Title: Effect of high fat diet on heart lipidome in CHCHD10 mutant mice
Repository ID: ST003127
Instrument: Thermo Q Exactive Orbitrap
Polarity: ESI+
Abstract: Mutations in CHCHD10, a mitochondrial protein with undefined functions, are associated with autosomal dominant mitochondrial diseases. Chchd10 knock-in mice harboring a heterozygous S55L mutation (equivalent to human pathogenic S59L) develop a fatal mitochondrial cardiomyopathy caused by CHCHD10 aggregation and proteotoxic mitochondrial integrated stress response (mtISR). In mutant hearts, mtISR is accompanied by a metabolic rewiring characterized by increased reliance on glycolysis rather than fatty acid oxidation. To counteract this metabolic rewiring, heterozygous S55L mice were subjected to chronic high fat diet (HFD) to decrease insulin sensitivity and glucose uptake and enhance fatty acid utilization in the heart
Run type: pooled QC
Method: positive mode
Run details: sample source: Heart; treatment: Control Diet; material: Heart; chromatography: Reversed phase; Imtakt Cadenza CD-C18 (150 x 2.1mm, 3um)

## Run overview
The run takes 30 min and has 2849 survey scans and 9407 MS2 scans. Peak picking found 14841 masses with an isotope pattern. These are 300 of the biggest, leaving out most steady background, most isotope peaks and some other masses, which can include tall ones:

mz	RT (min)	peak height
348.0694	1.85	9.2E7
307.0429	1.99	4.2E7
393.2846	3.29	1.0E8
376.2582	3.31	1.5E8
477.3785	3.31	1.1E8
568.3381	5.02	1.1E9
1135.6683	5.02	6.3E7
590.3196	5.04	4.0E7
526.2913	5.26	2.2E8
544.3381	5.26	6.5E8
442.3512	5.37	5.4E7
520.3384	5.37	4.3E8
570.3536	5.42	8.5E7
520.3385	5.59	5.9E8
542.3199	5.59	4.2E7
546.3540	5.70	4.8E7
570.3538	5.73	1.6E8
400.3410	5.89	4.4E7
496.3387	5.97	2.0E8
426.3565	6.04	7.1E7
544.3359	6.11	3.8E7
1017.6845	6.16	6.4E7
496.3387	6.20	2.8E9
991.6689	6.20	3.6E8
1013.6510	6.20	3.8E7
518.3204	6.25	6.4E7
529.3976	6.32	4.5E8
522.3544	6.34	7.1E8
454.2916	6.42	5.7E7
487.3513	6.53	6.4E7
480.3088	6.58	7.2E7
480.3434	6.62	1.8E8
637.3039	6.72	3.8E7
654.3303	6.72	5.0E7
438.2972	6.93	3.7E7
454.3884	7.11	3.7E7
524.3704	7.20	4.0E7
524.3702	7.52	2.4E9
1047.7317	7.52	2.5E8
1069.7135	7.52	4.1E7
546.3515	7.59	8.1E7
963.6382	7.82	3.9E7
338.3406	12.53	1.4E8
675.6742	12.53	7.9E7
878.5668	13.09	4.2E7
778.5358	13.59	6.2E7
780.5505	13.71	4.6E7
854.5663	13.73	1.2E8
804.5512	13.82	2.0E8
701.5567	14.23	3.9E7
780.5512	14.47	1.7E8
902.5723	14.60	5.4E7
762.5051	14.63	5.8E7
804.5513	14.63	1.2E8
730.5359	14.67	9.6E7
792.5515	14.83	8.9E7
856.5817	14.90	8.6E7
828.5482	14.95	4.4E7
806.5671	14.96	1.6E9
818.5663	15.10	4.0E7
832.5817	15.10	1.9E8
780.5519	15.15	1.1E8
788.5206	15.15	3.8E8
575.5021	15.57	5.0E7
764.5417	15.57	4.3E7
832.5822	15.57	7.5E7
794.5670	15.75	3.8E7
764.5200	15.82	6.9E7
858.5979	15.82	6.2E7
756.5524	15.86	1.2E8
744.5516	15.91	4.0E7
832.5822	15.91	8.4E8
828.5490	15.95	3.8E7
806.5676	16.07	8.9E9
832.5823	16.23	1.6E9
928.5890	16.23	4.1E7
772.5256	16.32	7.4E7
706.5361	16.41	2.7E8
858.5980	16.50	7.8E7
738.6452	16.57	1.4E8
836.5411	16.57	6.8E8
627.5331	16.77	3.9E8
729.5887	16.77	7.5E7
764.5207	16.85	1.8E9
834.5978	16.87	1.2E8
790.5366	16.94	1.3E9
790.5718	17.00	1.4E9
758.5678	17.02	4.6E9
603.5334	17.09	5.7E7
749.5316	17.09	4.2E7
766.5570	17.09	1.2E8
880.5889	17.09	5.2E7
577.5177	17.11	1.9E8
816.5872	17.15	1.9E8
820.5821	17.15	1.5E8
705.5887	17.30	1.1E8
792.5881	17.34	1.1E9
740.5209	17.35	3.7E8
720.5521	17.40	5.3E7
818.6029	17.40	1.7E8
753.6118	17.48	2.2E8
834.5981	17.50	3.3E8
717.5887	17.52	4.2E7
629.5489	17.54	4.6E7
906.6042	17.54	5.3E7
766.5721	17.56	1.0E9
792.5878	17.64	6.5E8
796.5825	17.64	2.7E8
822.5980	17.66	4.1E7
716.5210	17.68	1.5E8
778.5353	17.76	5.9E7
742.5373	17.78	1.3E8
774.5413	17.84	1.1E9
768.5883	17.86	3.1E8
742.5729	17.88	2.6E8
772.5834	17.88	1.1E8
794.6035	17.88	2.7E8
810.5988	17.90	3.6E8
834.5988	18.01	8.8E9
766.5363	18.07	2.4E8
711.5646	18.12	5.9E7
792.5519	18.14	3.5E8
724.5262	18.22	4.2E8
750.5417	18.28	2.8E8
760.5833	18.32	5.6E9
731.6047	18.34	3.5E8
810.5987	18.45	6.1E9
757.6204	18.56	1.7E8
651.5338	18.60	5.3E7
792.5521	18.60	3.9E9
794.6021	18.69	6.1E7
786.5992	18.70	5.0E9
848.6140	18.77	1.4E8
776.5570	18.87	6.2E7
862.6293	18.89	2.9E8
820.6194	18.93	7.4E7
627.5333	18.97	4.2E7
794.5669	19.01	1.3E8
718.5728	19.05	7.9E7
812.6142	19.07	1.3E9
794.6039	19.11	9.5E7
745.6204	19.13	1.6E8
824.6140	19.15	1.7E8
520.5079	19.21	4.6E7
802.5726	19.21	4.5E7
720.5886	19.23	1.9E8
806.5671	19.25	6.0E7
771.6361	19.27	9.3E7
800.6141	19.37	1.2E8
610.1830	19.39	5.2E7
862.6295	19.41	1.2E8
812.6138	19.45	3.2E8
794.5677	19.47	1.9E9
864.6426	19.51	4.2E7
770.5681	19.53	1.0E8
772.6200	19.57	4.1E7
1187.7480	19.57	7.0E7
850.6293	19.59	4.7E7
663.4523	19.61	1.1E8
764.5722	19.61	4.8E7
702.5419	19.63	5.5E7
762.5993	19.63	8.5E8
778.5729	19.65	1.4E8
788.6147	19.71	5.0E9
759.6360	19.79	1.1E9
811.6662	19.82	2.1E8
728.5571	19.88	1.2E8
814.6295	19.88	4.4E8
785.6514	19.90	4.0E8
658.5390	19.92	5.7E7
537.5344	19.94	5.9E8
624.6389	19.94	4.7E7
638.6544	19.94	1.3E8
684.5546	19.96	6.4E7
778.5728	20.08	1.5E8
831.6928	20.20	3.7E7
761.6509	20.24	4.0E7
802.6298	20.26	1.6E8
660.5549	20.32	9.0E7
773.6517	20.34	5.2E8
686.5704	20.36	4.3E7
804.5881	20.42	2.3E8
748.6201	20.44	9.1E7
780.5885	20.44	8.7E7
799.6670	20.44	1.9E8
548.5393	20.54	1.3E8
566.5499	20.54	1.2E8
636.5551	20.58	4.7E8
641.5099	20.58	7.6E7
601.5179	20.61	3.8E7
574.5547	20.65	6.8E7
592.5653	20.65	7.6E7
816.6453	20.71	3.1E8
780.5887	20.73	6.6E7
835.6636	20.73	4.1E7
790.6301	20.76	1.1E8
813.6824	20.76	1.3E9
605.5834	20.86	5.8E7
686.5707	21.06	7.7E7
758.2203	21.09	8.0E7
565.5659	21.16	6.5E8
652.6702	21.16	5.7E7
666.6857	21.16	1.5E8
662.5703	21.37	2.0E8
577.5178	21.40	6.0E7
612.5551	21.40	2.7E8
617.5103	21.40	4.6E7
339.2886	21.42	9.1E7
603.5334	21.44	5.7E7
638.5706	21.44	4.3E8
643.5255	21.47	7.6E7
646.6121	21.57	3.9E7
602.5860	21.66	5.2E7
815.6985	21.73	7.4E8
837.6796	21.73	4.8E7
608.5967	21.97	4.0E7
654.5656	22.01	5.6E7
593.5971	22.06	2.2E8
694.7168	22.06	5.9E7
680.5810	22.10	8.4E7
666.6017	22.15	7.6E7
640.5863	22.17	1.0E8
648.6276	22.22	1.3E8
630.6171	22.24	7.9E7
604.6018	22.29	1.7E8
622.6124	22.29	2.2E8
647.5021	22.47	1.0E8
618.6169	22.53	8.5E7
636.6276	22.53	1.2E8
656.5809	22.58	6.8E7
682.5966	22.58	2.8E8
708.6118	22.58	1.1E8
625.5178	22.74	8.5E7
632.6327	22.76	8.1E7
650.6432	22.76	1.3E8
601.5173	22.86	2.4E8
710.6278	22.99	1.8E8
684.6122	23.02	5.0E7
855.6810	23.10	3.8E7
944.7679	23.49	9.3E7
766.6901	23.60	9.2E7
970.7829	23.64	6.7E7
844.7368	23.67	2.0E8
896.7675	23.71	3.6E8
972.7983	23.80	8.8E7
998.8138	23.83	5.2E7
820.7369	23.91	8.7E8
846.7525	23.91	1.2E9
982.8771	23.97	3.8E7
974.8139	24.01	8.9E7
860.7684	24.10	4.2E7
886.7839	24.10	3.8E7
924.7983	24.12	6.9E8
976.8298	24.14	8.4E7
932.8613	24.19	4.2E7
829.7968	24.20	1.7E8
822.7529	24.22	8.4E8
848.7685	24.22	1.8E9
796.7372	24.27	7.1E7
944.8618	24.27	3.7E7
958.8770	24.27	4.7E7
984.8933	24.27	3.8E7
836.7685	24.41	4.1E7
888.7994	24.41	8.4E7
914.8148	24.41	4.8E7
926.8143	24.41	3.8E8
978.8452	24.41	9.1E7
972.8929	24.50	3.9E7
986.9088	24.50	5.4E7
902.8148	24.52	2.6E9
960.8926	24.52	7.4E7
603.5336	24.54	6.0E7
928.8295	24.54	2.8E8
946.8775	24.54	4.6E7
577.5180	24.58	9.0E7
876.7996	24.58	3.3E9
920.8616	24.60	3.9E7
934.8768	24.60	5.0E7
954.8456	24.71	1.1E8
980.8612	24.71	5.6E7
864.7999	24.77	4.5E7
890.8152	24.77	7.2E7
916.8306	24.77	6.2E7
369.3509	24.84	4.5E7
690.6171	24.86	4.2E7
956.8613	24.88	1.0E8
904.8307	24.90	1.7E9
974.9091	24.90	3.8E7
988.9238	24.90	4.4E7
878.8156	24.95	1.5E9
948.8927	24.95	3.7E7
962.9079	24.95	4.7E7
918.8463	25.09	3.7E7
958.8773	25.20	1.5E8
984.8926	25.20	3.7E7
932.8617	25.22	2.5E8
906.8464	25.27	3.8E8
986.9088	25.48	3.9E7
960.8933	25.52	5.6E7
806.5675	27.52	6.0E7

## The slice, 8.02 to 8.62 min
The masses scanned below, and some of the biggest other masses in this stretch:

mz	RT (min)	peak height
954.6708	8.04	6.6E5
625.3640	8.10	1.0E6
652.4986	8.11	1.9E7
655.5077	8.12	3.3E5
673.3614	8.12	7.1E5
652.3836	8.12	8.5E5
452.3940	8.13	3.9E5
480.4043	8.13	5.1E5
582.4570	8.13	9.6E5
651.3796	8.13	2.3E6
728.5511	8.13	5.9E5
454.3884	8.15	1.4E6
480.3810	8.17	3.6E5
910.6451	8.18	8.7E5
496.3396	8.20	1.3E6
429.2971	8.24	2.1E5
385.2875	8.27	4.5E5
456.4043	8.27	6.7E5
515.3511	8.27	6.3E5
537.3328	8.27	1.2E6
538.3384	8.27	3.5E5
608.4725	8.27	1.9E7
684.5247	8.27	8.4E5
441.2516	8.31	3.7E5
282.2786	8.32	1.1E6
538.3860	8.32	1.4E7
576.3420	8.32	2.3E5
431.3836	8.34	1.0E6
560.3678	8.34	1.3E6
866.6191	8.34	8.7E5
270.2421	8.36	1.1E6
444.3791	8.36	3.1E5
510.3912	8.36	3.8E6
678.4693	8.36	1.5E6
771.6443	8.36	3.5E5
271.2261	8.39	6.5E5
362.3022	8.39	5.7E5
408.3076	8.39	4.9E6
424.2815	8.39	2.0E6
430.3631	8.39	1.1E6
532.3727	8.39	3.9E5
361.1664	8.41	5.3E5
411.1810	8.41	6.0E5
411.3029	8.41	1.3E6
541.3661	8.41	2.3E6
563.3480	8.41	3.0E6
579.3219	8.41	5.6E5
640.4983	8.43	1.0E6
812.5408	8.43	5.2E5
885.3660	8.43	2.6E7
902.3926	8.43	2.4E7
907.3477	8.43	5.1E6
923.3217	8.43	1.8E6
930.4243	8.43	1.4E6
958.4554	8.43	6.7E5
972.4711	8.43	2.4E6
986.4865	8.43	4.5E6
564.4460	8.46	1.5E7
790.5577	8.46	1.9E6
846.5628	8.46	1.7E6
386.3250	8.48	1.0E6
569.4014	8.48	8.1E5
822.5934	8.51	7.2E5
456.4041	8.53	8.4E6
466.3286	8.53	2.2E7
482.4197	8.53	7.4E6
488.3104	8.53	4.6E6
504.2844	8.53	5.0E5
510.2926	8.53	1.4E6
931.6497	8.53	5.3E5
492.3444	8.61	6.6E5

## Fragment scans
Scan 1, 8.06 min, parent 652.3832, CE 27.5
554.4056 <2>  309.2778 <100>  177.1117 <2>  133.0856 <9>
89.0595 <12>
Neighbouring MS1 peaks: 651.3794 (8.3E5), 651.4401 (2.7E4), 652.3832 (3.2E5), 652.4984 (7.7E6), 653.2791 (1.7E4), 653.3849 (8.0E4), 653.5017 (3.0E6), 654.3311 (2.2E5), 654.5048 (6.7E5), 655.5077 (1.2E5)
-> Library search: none. Tentative formulas, best first: C38H54NO8+, score 0.73. If right, neutral C38H53NO8, [M+H]+. Fragments with one fitting formula: 133.0856 C6H13O3+, 89.0595 C4H9O2+. The spectrum may be mixed.

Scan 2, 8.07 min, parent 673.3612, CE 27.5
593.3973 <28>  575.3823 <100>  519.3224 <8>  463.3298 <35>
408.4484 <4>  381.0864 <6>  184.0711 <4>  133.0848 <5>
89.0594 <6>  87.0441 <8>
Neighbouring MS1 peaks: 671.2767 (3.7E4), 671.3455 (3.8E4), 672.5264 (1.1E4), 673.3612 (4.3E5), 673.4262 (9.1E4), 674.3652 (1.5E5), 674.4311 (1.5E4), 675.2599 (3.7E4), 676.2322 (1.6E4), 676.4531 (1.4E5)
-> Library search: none. No confident formula. Precursor loses HPO3 to 593.3973. Fragments with one fitting formula: 89.0594 C4H9O2+, 87.0441 C4H7O2+.

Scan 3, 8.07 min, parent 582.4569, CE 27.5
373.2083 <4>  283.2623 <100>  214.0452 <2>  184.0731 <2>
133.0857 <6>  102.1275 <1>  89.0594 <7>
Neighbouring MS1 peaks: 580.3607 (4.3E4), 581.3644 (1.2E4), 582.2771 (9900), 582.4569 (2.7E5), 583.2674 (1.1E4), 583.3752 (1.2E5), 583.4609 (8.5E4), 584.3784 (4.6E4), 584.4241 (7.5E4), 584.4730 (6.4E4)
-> Likely CCCCCCCCCCCCCCCC(=O)OCCOCCOCCOCCOCCOCCOCCO or a close isomer (C30H60O9, [M+NH4]+). (p = 0.73).
Assigned peaks: m/z 89.0594 C4H9O2+ | m/z 133.0857 C6H13O3+ | m/z 283.2623 C18H35O2+

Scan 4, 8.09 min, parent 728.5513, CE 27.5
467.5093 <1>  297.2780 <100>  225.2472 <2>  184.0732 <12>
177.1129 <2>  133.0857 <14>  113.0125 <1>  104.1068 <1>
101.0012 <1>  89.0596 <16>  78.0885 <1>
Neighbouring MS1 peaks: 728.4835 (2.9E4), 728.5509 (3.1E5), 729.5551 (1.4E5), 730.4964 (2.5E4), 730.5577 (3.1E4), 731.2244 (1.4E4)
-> Ion C37H78NO12+, likely [M+NH4]+ of C37H74O12; structure open. (p = 0.85).
Assigned peaks: m/z 89.0596 C4H9O2+ | m/z 133.0857 C6H13O3+ | m/z 297.2780 C19H37O2+
Ranked candidates for C37H74O12 [M+NH4]+: CCCCCCCCCCCCCCCCC(=O)OCCOCCOCCOCCOCCOCCOCCOCCOCCOCCO (in silico), p=0.19 | something else, p=0.81

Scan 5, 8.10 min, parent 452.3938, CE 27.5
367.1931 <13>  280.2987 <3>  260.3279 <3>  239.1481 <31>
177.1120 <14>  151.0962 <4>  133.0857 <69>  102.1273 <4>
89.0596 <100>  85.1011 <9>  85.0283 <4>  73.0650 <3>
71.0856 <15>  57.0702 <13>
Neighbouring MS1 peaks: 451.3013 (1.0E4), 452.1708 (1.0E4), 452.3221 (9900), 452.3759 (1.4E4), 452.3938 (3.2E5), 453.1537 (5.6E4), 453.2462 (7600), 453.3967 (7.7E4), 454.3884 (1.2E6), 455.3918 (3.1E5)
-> Tentatively CCCCCCCCCCCCCCOCCOCCOCCOCCOCCO or a related isomer (C24H50O6, [M+NH4]+). (p = 0.56). Likely class: Organooxygen compounds.
Assigned peaks: m/z 57.0702 C4H9+ | m/z 71.0856 C5H11+ | m/z 85.0283 C4H5O2+ | m/z 85.1011 C6H13+ | m/z 151.0962 C6H15O4+ | m/z 239.1481 C10H23O6+

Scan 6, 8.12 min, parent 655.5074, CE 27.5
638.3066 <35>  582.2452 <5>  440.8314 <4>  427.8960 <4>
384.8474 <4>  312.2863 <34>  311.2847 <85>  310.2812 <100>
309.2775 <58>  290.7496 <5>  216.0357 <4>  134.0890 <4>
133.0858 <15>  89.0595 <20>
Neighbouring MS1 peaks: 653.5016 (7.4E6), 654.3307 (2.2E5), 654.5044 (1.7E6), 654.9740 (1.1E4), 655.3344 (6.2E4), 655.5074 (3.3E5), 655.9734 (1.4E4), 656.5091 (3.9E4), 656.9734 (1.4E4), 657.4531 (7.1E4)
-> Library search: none. No confident formula. Fragments with one fitting formula: 133.0858 C6H13O3+, 89.0595 C4H9O2+. Possible markers: 89.0595 (polyethylene glycol unit).

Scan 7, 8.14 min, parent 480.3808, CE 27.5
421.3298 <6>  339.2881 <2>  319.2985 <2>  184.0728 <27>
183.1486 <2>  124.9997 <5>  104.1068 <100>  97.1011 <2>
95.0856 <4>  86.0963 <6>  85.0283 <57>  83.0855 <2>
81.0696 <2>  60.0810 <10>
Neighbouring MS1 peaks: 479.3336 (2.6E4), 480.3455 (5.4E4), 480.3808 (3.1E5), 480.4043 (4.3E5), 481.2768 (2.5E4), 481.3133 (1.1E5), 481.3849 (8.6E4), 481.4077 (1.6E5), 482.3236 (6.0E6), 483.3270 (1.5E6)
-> Tentatively 2-hydroxyicosyl 2-(trimethylazaniumyl)ethyl phosphate, CCCCCCCCCCCCCCCCCCC(O)COP(=O)([O-])OCC[N+](C)(C)C or a related isomer (C25H54NO5P, [M+H]+). (p = 0.51) The spectrum may be mixed.
Assigned peaks: m/z 60.0810 C3H10N+ | m/z 85.0283 C4H5O2+ | m/z 86.0963 C5H12N+ | m/z 95.0856 C7H11+ | m/z 104.1068 C5H14NO+ | m/z 124.9997 C2H6O4P+
Ranked candidates: 2-hydroxyicosyl 2-(trimethylazaniumyl)ethyl phosphate, CCCCCCCCCCCCCCCCCCC(O)COP(=O)([O-])OCC[N+](C)(C)C as [M+H]+, p=0.38 | CCCCCCCCCCCCCCCCOCC(CP(=O)(O)OCC[N+](C)(C)C)OC as [M+H]+, p=0.06 | CCCCCCCCCCCCCCCCCC(CO)COP(=O)(O)OCC[N+](C)(C)C as [M+H]+, p=0.05 | CC(C)CCCCCCCCCCCCCCC(CO)COP(=O)(O)OCC[N+](C)(C)C as [M+H]+, p=0.03 | CCCCCCCCCCCCCCCCCC(COP(=O)([O-])OCC[N+](C)(C)C)OC as [M+H]+ (in silico), p=0.03 | something else, p=0.45

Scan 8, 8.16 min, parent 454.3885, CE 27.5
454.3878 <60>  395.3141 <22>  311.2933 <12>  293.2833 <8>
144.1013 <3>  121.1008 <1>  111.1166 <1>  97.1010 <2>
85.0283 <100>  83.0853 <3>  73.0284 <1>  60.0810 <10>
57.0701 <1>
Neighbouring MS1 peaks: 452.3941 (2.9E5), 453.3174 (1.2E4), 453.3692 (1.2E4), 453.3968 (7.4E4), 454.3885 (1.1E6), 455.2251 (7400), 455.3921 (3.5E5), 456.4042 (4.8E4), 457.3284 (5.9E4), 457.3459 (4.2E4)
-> CAR 20:1, C27H51NO4, [M+H]+; acylcarnitine by its class-specific fragments.
Assigned peaks: m/z 60.0810 C3H10N+ | m/z 85.0283 C4H5O2+ | m/z 293.2833 C20H37O+ (C7H15NO3 lost) | m/z 311.2933 C20H39O2+ (C7H13NO2 lost) | m/z 395.3141 C24H43O4+ (C3H9N lost) | m/z 454.3878 precursor

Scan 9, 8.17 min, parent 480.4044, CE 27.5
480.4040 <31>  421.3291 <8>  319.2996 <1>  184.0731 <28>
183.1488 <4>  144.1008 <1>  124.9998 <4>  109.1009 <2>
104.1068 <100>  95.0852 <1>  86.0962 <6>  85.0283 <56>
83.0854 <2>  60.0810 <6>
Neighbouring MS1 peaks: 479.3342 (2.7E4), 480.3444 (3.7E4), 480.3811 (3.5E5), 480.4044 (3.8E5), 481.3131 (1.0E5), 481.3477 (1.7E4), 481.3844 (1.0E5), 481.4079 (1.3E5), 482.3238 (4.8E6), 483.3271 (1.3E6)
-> Composition C29H54NO4+; not identified further. (p = 0.98).
Assigned peaks: m/z 60.0810 C3H10N+ | m/z 85.0283 C4H5O2+ | m/z 86.0962 C5H12N+ | m/z 104.1068 C5H14NO+ | m/z 421.3291 C26H45O4+ (C3H9N lost) | m/z 480.4040 precursor

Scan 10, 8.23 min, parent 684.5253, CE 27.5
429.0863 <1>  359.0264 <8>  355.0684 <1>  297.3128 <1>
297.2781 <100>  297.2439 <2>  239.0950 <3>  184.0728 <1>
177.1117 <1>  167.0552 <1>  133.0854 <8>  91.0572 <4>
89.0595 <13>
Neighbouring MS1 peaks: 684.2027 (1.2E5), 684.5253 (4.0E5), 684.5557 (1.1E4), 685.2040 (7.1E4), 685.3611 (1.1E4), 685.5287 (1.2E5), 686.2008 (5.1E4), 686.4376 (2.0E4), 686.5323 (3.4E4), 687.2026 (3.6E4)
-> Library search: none. No confident formula. Fragments with one fitting formula: 133.0854 C6H13O3+, 89.0595 C4H9O2+.

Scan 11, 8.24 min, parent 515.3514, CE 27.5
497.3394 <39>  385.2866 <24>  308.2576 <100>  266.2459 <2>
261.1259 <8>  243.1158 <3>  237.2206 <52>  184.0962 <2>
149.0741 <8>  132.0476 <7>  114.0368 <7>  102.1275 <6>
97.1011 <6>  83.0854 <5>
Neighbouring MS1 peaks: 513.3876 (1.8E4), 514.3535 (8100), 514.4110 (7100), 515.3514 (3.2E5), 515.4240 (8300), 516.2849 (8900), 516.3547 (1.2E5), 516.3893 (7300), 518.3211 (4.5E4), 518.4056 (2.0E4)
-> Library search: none. Tentative formulas, best first: C27H51N2O5S+, score 0.33. Fragments with one fitting formula: 102.1275 C6H16N+, 97.1011 C7H13+, 83.0854 C6H11+.

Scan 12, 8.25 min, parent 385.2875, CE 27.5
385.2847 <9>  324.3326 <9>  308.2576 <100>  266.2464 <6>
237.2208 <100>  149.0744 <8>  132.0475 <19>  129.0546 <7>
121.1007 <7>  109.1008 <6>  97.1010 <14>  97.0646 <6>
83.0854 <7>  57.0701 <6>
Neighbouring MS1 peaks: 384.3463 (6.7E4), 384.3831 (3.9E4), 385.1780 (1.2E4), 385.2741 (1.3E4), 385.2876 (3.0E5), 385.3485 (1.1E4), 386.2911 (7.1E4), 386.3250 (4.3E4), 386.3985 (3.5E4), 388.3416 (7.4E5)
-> Ion formula probably C21H41N2O2S+. This ion alone may not settle the call. (p = 0.67).
Assigned peaks: m/z 57.0701 C4H9+ | m/z 83.0854 C6H11+ | m/z 97.0646 C6H9O+ | m/z 97.1010 C7H13+ | m/z 109.1008 C8H13+ | m/z 121.1007 C9H13+ | m/z 132.0475 C5H10NOS+ | m/z 149.0744 C5H13N2OS+ | m/z 237.2208 C16H29O+ (C5H12N2OS lost) | m/z 266.2464 C17H32NO+ (C4H9NOS lost) | m/z 308.2576 C19H34NO2+ (C2H7NS lost) | m/z 385.2847 precursor

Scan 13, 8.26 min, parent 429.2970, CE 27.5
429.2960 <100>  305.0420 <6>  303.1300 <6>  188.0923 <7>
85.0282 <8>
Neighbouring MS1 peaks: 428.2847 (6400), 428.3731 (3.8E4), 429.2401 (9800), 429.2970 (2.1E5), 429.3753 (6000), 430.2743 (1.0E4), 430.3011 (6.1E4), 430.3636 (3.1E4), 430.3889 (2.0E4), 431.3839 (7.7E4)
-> Ion formula probably C22H46KO5+. This ion alone may not settle the call.

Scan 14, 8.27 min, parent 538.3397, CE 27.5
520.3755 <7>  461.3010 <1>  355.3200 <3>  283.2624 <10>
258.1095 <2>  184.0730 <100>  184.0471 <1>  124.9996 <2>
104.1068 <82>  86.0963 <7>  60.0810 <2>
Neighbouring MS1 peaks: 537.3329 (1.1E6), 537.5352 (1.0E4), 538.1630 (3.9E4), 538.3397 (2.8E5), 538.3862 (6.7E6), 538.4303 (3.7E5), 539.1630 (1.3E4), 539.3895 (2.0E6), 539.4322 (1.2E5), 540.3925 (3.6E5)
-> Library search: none. No confident formula. Fragments with one fitting formula: 104.1068 C5H14NO+, 86.0963 C5H12N+. Possible markers: 104.1068 (choline). The spectrum may be mixed.

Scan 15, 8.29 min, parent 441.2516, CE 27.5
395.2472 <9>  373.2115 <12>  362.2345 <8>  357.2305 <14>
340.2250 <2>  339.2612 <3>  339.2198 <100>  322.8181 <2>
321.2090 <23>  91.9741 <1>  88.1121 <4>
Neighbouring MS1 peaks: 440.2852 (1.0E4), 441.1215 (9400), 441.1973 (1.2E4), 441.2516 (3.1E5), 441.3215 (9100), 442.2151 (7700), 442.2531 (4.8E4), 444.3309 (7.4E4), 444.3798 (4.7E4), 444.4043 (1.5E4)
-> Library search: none. Tentative formulas, best first: C21H37N4O4S+, score 0.43.

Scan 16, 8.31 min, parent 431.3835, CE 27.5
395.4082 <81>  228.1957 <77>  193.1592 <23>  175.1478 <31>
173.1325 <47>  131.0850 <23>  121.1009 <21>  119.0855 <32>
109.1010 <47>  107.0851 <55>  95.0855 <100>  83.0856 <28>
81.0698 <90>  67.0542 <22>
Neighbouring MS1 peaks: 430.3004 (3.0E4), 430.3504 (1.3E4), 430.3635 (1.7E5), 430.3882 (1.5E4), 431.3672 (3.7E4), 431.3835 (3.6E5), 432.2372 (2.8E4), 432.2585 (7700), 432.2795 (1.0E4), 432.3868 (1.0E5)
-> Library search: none. No confident formula. Precursor loses HCl to 395.4082. Fragments with one fitting formula: 173.1325 C13H17+, 131.0850 C10H11+, 121.1009 C9H13+, 119.0855 C9H11+, 109.1010 C8H13+, 107.0851 C8H11+, 95.0855 C7H11+, 83.0856 C6H11+, 81.0698 C6H9+, 67.0542 C5H7+.

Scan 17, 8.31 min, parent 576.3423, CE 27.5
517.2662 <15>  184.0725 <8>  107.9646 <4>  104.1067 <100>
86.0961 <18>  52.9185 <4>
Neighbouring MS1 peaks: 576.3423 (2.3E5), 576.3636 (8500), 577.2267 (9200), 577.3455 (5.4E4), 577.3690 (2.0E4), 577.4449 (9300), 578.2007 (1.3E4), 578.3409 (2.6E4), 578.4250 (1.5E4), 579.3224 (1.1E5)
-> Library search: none. No confident formula. Fragments with one fitting formula: 104.1067 C5H14NO+, 86.0961 C5H12N+. Possible markers: 104.1067 (choline).

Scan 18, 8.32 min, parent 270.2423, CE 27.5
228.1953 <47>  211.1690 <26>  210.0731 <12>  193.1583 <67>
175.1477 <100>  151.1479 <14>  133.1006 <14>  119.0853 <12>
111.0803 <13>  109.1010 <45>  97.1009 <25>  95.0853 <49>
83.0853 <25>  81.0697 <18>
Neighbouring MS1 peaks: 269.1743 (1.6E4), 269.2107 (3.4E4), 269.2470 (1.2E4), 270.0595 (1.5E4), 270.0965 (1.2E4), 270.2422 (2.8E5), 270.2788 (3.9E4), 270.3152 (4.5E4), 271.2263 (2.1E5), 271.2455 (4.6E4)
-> Composition C16H32NO2+; not identified further. (p = 0.90).
Assigned peaks: m/z 81.0697 C6H9+ (C10H23NO2 lost) | m/z 83.0853 C6H11+ (C10H21NO2 lost) | m/z 95.0853 C7H11+ (C9H21NO2 lost) | m/z 97.1009 C7H13+ (C9H19NO2 lost) | m/z 109.1010 C8H13+ (C8H19NO2 lost) | m/z 111.0803 C7H11O+ (C9H21NO lost) | m/z 119.0853 C9H11+ | m/z 133.1006 C10H13+ | m/z 151.1479 C11H19+ (C5H13NO2 lost) | m/z 175.1477 C13H19+ | m/z 193.1583 C13H21O+ | m/z 211.1690 C13H23O2+ (C3H9N lost) | m/z 228.1953 C13H26NO2+ (C3H6 lost)

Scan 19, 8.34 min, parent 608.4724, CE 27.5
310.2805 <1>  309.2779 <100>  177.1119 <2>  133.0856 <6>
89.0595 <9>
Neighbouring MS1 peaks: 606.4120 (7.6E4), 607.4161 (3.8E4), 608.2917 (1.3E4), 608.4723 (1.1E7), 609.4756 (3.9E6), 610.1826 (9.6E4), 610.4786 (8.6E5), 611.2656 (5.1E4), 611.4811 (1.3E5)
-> Ion C32H66NO9+, likely [M+NH4]+ of C32H62O9; structure open. (p = 1.00).
Assigned peaks: m/z 309.2779 C20H37O2+
Ranked candidates for C32H62O9 [M+NH4]+: CCCCCCCCC=CCCCCCCCC(=O)OCCOCCOCCOCCOCCOCCOCCO (in silico), p=0.21 | something else, p=0.79

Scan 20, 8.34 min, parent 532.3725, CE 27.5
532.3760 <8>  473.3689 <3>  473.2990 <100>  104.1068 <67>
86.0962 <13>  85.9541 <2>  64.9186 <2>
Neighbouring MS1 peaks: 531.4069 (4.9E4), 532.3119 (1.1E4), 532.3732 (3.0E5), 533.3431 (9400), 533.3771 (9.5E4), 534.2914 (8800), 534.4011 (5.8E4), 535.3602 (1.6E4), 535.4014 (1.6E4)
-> Probably LPC O-18:0, C26H56NO6P, as [M+Na]+. (p = 0.84).
Assigned peaks: m/z 86.0962 C5H12N+ | m/z 104.1068 C5H14NO+ | m/z 473.2990 C23H47NaO6P+ (C3H9N lost) | m/z 532.3760 precursor

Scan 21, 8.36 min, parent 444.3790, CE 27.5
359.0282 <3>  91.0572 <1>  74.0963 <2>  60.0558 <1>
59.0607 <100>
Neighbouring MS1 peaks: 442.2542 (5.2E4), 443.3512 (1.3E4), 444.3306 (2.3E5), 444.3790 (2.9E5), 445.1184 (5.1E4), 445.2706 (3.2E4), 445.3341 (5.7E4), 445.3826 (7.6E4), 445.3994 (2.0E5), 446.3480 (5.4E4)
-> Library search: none. Tentative formulas, best first: C24H50N3O4+, score 0.81. If right, neutral C24H49N3O4, [M+H]+. Fragments with one fitting formula: 59.0607 C2H7N2+.

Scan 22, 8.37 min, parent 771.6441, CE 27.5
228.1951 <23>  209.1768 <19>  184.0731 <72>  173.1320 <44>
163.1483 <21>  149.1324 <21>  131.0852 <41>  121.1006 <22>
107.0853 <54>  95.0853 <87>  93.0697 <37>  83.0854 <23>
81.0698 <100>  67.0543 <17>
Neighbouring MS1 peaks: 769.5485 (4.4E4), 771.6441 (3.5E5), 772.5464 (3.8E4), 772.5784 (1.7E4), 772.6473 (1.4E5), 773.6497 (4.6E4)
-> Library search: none. No confident formula. Fragments with one fitting formula: 173.1320 C13H17+, 163.1483 C12H19+, 149.1324 C11H17+, 131.0852 C10H11+, 121.1006 C9H13+, 107.0853 C8H11+, 95.0853 C7H11+, 93.0697 C7H9+, 83.0854 C6H11+, 81.0698 C6H9+, 67.0543 C5H7+.

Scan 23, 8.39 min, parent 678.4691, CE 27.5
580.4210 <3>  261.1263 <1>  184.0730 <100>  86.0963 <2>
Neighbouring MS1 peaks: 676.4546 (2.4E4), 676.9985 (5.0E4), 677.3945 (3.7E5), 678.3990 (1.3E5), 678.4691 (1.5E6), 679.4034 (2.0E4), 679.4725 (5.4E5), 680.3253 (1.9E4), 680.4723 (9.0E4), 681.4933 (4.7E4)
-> Tentatively the lipid PC 27:1;O (C35H68NO9P, [M+H]+). This ion alone may not settle the call. (p = 0.68)

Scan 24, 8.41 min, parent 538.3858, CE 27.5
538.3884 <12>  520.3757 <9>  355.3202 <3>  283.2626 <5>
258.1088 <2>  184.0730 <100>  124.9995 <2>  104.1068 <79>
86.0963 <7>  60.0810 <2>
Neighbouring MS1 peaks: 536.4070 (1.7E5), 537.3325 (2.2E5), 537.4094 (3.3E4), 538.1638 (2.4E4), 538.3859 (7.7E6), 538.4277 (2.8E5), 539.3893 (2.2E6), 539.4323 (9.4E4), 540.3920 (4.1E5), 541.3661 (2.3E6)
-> Level 3: LPC 19:0 | C27H56NO7P | [M+H]+.
Assigned peaks: m/z 86.0963 C5H12N+ | m/z 104.1068 C5H14NO+ | m/z 283.2626 C18H35O2+ | m/z 520.3757 C27H55NO6P+ (H2O lost) | m/z 538.3884 precursor

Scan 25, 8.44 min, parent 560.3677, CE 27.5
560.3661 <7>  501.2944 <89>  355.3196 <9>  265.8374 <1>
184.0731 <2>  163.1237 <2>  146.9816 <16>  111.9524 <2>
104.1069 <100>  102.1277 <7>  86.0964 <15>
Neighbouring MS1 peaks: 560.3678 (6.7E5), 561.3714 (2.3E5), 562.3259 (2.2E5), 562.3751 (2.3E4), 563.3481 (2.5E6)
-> Comes out with scan 24, and together they fit one molecule, C27H56NO7P, as [M+H]+ there and [M+Na]+ here. Probably LPC 19:0, C27H56NO7P, as [M+Na]+. (p = 0.89).
Assigned peaks: m/z 86.0964 C5H12N+ | m/z 102.1277 C6H16N+ | m/z 104.1069 C5H14NO+ | m/z 146.9816 C2H5NaO4P+ | m/z 355.3196 C22H43O3+ | m/z 501.2944 C24H47NaO7P+ (C3H9N lost) | m/z 560.3661 precursor

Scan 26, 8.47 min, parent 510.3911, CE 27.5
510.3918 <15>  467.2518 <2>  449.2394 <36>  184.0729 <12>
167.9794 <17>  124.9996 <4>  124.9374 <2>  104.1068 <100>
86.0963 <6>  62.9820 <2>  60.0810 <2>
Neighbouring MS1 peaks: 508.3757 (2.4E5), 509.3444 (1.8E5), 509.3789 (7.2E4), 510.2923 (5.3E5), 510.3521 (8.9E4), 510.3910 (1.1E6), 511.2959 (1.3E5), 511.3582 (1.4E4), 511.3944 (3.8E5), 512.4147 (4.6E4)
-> Appears at about the same time as scan 20, and together they fit one molecule, C26H56NO6P, as [M+Na]+ there and [M+H]+ here. So this ion is probably C26H57NO6P+.
Assigned peaks: m/z 86.0963 C5H12N+ | m/z 104.1068 C5H14NO+ | m/z 510.3918 precursor

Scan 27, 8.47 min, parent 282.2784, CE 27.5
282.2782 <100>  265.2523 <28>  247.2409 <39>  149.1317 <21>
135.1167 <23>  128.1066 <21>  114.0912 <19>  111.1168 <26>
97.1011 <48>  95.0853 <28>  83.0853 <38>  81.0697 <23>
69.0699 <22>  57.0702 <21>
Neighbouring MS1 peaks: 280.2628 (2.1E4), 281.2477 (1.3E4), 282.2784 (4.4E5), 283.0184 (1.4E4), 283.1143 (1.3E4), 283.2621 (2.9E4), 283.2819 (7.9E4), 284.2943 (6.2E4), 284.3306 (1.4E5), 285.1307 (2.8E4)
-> Tentatively the lipid FA 18:1 amide (C18H35NO, [M+H]+). (p = 0.62).
Assigned peaks: m/z 57.0702 C4H9+ | m/z 69.0699 C5H9+ | m/z 81.0697 C6H9+ | m/z 83.0853 C6H11+ (C12H25NO lost) | m/z 95.0853 C7H11+ (C11H25NO lost) | m/z 97.1011 C7H13+ (C11H23NO lost) | m/z 111.1168 C8H15+ (C10H21NO lost) | m/z 114.0912 C6H12NO+ (C12H24 lost) | m/z 128.1066 C7H14NO+ (C11H22 lost) | m/z 135.1167 C10H15+ | m/z 149.1317 C11H17+ | m/z 247.2409 C18H31+ (H2O + NH3 lost) | m/z 265.2523 C18H33O+ (NH3 lost) | m/z 282.2782 precursor

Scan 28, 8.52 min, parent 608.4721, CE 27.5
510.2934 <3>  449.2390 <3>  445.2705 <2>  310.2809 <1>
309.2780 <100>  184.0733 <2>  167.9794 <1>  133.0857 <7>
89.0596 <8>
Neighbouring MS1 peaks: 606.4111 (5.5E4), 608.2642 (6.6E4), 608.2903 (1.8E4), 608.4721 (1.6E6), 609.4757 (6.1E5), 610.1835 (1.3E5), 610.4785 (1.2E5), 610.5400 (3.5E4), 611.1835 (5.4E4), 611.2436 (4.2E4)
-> Ion C32H66NO9+, likely [M+NH4]+ of C32H62O9; structure open. (p = 1.00).
Assigned peaks: m/z 309.2780 C20H37O2+
Ranked candidates for C32H62O9 [M+NH4]+: CCCCCCCCC=CCCCCCCCC(=O)OCCOCCOCCOCCOCCOCCOCCO (in silico), p=0.21 | something else, p=0.79

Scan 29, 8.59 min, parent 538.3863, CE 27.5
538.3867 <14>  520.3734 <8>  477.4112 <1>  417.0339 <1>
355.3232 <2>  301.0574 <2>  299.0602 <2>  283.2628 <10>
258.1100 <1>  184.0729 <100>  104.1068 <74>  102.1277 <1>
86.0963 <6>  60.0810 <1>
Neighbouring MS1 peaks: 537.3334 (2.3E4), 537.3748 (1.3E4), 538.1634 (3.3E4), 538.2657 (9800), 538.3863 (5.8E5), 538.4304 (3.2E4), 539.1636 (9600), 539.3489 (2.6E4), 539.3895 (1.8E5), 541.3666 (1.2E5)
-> Fragments are those of a lysophosphatidylcholine. Mass fits LPC 19:0, C27H56NO7P, as [M+H]+.
Assigned peaks: m/z 86.0963 C5H12N+ | m/z 104.1068 C5H14NO+ | m/z 283.2628 C18H35O2+ | m/z 520.3734 C27H55NO6P+ (H2O lost) | m/z 538.3867 precursor

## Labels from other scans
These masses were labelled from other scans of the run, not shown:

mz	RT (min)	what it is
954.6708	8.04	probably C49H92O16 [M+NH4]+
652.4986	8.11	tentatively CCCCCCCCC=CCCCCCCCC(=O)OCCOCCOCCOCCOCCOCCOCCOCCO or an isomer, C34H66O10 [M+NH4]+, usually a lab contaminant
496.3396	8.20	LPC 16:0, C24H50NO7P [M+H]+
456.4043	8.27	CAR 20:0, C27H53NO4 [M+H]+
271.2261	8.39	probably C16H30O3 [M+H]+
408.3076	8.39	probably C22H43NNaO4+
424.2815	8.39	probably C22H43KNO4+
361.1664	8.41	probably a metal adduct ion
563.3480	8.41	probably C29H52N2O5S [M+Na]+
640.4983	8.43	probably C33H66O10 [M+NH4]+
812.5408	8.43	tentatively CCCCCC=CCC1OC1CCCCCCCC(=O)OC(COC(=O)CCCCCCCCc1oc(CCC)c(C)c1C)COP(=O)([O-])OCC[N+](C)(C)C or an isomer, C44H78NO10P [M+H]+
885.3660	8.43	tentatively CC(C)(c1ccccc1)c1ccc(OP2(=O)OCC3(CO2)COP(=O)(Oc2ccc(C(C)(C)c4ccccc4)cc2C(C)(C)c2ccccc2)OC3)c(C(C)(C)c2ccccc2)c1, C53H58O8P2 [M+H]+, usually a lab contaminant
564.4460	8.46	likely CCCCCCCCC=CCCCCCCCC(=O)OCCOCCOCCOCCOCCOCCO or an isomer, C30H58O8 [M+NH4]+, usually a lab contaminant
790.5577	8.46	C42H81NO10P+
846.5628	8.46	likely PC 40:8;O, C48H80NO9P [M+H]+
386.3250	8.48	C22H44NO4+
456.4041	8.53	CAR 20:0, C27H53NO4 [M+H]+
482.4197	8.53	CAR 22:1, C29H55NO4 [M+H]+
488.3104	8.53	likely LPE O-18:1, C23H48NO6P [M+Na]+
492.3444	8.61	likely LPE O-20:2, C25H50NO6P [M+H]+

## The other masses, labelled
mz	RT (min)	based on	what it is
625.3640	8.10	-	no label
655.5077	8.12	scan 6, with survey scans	probably an isotope peak of 652.4986
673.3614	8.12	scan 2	no label
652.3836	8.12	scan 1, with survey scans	probably an isotope peak of 651.3796
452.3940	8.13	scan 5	tentatively CCCCCCCCCCCCCCOCCOCCOCCOCCOCCO or an isomer, C24H50O6 [M+NH4]+, usually a lab contaminant
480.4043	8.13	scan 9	C29H54NO4+
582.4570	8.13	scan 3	likely CCCCCCCCCCCCCCCC(=O)OCCOCCOCCOCCOCCOCCOCCO or an isomer, C30H60O9 [M+NH4]+, usually a lab contaminant
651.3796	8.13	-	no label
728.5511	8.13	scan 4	probably C37H74O12 [M+NH4]+
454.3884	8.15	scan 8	CAR 20:1, C27H51NO4 [M+H]+
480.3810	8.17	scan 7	tentatively 2-hydroxyicosyl 2-(trimethylazaniumyl)ethyl phosphate or an isomer, C25H54NO5P [M+H]+ (the spectrum may be mixed)
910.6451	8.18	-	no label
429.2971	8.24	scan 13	tentatively C22H46KO5+
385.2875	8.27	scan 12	tentatively C21H41N2O2S+
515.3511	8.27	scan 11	no label
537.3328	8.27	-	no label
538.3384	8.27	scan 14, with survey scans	probably an isotope peak of 537.3328
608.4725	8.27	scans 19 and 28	probably C32H62O9 [M+NH4]+, in a PEG-type series, so probably a contaminant
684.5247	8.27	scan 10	no label
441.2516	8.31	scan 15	no label
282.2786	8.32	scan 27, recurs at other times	tentatively FA 18:1 amide, C18H35NO [M+H]+, usually a lab contaminant (perhaps background, or a peak's tail)
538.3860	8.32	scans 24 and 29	LPC 19:0, C27H56NO7P [M+H]+
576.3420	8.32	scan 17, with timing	probably [M+K]+ of the molecule that gives 538.3860 (LPC 19:0)
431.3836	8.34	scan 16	no label
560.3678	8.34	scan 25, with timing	probably [M+Na]+ of the molecule that gives 538.3860 (LPC 19:0)
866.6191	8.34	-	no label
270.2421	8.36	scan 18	C16H32NO2+
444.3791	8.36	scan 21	no label
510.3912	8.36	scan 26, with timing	probably [M+H]+ of the molecule that gives 532.3727 (likely LPC O-18:0)
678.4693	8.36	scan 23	tentatively PC 27:1;O, C35H68NO9P [M+H]+
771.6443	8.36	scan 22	no label
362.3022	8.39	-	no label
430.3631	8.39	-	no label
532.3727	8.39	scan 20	likely LPC O-18:0, C26H56NO6P [M+Na]+
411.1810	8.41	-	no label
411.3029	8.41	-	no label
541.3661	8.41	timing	probably [M+H]+ of the molecule that gives 563.3480 (C29H52N2O5S)
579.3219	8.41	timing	probably [M+K]+ of the molecule that gives 563.3480 (C29H52N2O5S)
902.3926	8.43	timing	probably [M+NH4]+ of the molecule that gives 885.3660 (C53H58O8P2), usually a lab contaminant
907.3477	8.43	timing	probably [M+Na]+ of the molecule that gives 885.3660 (C53H58O8P2), usually a lab contaminant
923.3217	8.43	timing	probably [M+K]+ of the molecule that gives 885.3660 (C53H58O8P2), usually a lab contaminant
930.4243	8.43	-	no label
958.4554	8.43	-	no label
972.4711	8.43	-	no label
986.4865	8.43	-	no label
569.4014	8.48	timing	probably [M+Na]+ of the molecule that gives 564.4460 (likely CCCCCCCCC=CCCCCCCCC(=O)OCCOCCOCCOCCOCCOCCO or an isomer), usually a lab contaminant
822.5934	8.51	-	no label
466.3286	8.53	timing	probably [M+H]+ of the molecule that gives 488.3104 (likely LPE O-18:1)
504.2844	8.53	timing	probably [M+K]+ of the molecule that gives 488.3104 (likely LPE O-18:1)
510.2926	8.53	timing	probably [M+2Na-H]+ of the molecule that gives 488.3104 (likely LPE O-18:1)
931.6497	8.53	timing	probably [2M+H]+ of the molecule that gives 488.3104 (likely LPE O-18:1)

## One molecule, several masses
- At 8.32 min, 3 masses probably come from one molecule, LPC 19:0 (C27H56NO7P): 538.3860 [M+H]+, 560.3678 [M+Na]+ and 576.3420 [M+K]+.
- At 8.39 min, 2 masses probably come from one molecule, likely LPC O-18:0 (C26H56NO6P): 532.3727 [M+Na]+ and 510.3912 [M+H]+.
- At 8.41 min, 3 masses probably come from one molecule, C29H52N2O5S: 563.3480 [M+Na]+, 541.3661 [M+H]+ and 579.3219 [M+K]+.
- At 8.43 min, 4 masses probably come from one molecule, tentatively CC(C)(c1ccccc1)c1ccc(OP2(=O)OCC3(CO2)COP(=O)(Oc2ccc(C(C)(C)c4ccccc4)cc2C(C)(C)c2ccccc2)OC3)c(C(C)(C)c2ccccc2)c1 (C53H58O8P2), usually a lab contaminant: 885.3660 [M+H]+, 907.3477 [M+Na]+, 902.3926 [M+NH4]+ and 923.3217 [M+K]+.
- At 8.46 min, 2 masses probably come from one molecule, likely CCCCCCCCC=CCCCCCCCC(=O)OCCOCCOCCOCCOCCOCCO or an isomer (C30H58O8), usually a lab contaminant: 564.4460 [M+NH4]+ and 569.4014 [M+Na]+.
- At 8.53 min, 5 masses probably come from one molecule, likely LPE O-18:1 (C23H48NO6P): 488.3104 [M+Na]+, 466.3286 [M+H]+, 504.2844 [M+K]+, 510.2926 [M+2Na-H]+ and 931.6497 [2M+H]+.